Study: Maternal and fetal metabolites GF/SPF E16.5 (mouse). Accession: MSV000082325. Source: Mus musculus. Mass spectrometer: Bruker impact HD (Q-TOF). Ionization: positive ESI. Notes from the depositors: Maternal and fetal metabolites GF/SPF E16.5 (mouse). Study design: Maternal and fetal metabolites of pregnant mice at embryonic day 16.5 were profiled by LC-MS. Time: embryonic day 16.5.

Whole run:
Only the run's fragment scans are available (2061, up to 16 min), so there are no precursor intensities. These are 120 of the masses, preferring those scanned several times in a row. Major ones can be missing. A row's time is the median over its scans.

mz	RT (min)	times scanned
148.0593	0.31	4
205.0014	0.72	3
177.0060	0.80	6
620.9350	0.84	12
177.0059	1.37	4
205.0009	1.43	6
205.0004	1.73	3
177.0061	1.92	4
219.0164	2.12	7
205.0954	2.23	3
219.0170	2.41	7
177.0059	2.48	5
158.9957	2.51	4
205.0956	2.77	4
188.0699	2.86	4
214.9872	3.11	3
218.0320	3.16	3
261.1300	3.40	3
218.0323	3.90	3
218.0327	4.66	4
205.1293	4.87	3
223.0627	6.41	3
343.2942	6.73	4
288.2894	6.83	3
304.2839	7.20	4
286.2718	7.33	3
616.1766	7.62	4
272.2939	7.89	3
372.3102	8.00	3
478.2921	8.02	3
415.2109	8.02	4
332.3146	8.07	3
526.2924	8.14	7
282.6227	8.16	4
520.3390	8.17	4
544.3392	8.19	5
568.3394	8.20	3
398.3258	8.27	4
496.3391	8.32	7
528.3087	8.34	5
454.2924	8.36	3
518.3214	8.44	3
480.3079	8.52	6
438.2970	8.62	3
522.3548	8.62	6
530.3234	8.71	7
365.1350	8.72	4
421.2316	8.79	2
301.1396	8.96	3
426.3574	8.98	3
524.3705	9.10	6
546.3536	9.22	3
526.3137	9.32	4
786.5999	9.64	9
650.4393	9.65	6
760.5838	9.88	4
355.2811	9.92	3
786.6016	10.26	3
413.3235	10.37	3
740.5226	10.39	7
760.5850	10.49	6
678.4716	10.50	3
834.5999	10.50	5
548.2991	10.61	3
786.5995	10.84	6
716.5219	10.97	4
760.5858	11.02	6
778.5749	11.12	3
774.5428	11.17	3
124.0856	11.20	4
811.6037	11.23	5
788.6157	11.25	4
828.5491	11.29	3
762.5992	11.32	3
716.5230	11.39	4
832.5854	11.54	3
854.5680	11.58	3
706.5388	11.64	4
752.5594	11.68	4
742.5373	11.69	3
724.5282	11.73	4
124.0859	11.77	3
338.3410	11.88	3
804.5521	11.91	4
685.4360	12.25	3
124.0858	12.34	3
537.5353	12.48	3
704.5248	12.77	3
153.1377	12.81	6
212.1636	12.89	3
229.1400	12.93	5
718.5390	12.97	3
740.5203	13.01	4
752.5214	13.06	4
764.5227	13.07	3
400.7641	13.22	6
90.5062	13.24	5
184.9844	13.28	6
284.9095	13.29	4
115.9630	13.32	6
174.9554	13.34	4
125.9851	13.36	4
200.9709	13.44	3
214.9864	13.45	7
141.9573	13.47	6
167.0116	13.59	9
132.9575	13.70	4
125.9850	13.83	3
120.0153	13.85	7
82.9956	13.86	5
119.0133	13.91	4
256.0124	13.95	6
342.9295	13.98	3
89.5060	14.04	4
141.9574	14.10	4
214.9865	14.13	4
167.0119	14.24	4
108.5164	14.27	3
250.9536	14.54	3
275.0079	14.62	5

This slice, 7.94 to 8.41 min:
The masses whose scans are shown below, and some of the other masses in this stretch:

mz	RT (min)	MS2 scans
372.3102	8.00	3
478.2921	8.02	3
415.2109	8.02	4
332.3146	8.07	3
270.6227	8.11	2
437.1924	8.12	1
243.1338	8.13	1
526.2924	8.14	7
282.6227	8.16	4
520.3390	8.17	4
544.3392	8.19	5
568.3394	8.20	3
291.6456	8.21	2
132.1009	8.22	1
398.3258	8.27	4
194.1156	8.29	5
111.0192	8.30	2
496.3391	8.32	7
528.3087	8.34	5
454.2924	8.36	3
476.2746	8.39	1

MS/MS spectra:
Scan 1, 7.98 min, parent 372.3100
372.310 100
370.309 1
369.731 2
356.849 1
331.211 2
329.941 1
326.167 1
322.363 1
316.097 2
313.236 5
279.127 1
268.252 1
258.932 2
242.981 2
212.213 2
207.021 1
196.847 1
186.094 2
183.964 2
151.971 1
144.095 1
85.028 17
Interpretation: The ion is C21H42NO4+.

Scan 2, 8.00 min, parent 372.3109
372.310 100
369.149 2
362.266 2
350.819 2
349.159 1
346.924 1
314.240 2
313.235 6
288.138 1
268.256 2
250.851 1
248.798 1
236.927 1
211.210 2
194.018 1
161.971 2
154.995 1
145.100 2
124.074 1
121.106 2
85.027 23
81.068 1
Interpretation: The ion is C21H42NO4+.

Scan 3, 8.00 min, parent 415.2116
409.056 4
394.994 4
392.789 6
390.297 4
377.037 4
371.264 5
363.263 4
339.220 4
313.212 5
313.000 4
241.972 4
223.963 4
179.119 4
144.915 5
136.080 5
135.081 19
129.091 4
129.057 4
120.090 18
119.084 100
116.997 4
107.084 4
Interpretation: Peaks explained: 119.084 C9H11+, 107.084 C8H11+. Likely formula C24H30O6 ([M+H]+, ion C24H31O6+).

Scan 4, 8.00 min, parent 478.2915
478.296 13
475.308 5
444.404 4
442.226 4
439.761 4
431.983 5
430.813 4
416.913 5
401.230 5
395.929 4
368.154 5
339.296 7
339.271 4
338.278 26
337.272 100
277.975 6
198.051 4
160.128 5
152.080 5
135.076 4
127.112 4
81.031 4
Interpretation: [M+H]+ of LPE 18:2, C23H44NO7P (rule-based lipid annotation).

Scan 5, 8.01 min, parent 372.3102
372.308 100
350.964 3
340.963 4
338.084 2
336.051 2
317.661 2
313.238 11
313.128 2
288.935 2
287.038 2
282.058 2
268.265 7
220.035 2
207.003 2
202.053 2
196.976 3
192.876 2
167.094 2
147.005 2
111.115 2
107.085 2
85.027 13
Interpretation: Ion formula probably C21H42NO4+.

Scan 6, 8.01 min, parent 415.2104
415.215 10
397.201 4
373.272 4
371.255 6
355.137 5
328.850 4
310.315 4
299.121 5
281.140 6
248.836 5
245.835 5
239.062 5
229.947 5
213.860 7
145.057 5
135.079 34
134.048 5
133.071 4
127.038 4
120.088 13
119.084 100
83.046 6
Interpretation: Likely formula C24H30O6 ([M+H]+, ion C24H31O6+).

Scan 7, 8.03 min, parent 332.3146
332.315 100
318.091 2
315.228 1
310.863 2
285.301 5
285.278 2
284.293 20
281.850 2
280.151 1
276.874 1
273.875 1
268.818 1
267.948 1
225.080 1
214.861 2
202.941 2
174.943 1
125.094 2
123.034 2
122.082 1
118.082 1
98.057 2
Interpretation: Ion formula probably C19H42NO3+.

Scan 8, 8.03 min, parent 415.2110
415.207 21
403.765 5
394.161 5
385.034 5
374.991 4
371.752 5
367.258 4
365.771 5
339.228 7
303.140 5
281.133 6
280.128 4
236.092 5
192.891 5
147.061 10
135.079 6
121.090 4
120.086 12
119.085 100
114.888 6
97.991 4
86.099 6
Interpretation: Fragments: 281.133 C22H17+, 119.085 C9H11+. Likely formula C24H30O6 ([M+H]+, ion C24H31O6+).

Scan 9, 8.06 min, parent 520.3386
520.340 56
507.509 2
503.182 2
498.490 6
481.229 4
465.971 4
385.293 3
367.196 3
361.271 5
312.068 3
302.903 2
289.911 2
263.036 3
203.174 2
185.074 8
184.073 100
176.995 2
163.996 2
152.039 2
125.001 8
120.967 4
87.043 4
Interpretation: Likely formula C26H50NO7P ([M+H]+, ion C26H51NO7P+). Class: Glycerophospholipids.

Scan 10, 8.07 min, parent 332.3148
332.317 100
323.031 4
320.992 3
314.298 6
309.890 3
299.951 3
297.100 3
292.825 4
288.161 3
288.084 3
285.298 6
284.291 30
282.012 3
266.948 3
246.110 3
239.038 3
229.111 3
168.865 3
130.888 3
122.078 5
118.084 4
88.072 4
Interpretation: The ion is C19H42NO3+. This scan alone may not settle the call.

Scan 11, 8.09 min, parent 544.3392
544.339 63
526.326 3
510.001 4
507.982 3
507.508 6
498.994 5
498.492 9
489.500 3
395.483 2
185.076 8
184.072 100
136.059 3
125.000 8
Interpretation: Likely formula C28H50NO7P ([M+H]+, ion C28H51NO7P+). This scan alone may not settle the call.

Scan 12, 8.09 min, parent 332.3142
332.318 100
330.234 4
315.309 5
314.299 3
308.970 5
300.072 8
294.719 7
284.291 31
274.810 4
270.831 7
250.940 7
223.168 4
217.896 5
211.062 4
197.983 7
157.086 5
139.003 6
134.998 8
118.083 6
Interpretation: The ion is C19H42NO3+. This scan alone may not settle the call.

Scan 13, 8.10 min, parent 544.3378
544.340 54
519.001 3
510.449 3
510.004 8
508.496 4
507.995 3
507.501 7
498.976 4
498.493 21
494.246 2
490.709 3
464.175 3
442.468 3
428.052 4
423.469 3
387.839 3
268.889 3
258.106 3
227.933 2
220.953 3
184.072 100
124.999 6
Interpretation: Likely formula C28H50NO7P ([M+H]+, ion C28H51NO7P+).

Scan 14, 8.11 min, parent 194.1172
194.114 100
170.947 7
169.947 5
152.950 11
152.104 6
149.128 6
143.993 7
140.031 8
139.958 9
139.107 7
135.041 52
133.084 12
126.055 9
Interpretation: Precursor loses C5H8 to 126.055. No confident formula. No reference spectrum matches.

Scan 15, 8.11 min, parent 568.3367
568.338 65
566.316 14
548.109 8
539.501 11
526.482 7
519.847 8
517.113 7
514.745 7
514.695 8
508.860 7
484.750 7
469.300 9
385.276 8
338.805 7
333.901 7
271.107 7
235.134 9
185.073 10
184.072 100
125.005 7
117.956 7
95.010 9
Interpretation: Assigned ions: 271.107 C13H20O4P+, 235.134 C14H19O3+, 184.072 C5H15NO4P+. Tentatively the lipid LPC 22:6 (C30H50NO7P, [M+H]+).

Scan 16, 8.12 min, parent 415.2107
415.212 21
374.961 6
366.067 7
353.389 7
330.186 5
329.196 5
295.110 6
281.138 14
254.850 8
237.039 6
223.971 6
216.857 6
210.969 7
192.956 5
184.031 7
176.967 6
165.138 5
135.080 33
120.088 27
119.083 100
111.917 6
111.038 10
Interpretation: Likely formula C24H30O6 ([M+H]+, ion C24H31O6+). Much of the strong signal is not assigned to this ion.

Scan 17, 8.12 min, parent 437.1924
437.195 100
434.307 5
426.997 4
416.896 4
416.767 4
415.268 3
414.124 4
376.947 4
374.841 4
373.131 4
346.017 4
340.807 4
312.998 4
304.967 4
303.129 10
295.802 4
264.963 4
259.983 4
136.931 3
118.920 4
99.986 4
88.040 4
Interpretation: Ion formula probably C24H30NaO6+. This ion alone may not settle the call.

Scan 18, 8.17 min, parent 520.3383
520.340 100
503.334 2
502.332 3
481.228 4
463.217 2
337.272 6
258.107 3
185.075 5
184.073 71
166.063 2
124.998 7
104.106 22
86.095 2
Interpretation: [M+H]+ of LPC 18:2, C26H50NO7P (rule-based lipid annotation). The chain is known only by its carbons and double bonds.

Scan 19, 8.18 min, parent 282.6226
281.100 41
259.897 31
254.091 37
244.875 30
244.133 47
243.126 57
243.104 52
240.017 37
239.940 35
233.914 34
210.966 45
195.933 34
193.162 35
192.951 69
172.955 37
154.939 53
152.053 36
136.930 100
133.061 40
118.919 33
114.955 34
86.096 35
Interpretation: No confident formula. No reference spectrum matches.

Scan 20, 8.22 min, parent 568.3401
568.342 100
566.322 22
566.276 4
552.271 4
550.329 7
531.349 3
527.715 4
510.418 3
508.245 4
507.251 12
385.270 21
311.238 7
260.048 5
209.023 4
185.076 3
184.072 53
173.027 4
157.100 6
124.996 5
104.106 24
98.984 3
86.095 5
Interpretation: Precursor loses H2O to 550.329. Likely formula C30H50NO7P ([M+H]+, ion C30H51NO7P+). Class: Glycerophospholipids.

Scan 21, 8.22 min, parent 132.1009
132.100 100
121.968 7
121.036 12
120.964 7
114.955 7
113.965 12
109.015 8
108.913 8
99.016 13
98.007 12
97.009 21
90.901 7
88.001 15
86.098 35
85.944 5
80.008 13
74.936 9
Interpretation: Ion formula probably C6H14NO2+. This scan alone may not settle the call.

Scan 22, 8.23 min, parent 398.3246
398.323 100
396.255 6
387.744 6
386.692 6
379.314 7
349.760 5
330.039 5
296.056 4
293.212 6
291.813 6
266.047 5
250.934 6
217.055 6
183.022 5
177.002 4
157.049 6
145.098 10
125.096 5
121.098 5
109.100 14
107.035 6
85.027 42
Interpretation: Tentatively the lipid CAR 16:1 (C23H44NO4, [M]+).

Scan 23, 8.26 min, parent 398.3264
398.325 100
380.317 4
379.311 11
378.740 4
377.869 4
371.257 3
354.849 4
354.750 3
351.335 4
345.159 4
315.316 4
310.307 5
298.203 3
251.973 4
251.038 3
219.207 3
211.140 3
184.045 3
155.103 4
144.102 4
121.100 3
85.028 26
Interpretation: Ion formula probably C23H44NO4+.

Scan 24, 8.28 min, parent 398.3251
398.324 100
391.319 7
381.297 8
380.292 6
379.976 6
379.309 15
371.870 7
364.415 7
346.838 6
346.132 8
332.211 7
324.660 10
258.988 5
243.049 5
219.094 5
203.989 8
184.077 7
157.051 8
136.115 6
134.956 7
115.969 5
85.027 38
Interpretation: Precursor loses NH3 to 381.297. Fragment formulas: 381.297 C23H41O4+, 85.027 C4H5O2+. Ion formula probably C23H44NO4+.

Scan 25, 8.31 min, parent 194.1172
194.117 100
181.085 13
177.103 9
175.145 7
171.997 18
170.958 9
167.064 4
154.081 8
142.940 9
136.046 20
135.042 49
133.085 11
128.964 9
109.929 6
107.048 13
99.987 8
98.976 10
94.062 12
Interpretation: The ion is C11H16NO2+. Much of the strong signal is not assigned to this ion.

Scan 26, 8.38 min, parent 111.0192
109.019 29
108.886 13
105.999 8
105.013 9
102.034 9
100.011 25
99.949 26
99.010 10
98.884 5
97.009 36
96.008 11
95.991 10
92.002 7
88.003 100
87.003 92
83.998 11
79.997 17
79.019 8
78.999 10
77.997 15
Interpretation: No confident formula. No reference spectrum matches.

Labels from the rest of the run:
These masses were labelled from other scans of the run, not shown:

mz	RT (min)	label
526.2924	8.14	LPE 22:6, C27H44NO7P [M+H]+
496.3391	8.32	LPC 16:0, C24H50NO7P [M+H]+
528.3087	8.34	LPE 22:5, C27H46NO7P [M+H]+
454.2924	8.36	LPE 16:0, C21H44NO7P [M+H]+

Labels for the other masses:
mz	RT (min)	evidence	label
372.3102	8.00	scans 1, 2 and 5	C21H42NO4+
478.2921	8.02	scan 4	LPE 18:2, C23H44NO7P [M+H]+
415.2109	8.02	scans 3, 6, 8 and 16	probably C24H30O6 [M+H]+
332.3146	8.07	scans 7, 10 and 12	tentatively C19H42NO3+
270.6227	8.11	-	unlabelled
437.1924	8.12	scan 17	tentatively C24H30NaO6+
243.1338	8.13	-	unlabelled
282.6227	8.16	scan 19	unlabelled
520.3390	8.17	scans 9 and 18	LPC 18:2, C26H50NO7P [M+H]+
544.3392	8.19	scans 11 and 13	probably C28H50NO7P [M+H]+
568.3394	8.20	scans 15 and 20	tentatively LPC 22:6, C30H50NO7P [M+H]+
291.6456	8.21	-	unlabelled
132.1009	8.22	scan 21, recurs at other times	tentatively C6H14NO2+ (perhaps background, or a peak's tail)
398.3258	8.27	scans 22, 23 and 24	tentatively CAR 16:1, C23H44NO4 [M]+
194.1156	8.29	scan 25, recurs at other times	probably C11H16NO2+ (the spectrum may be mixed) (perhaps background, or a peak's tail)
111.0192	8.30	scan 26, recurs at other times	unlabelled (perhaps background, or a peak's tail)
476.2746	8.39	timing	probably [M+Na]+ of the molecule that gives 454.2924 (LPE 16:0)

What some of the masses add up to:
- At 8.36 min, 2 masses probably come from one molecule, LPE 16:0 (C21H44NO7P): 454.2924 [M+H]+ and 476.2746 [M+Na]+.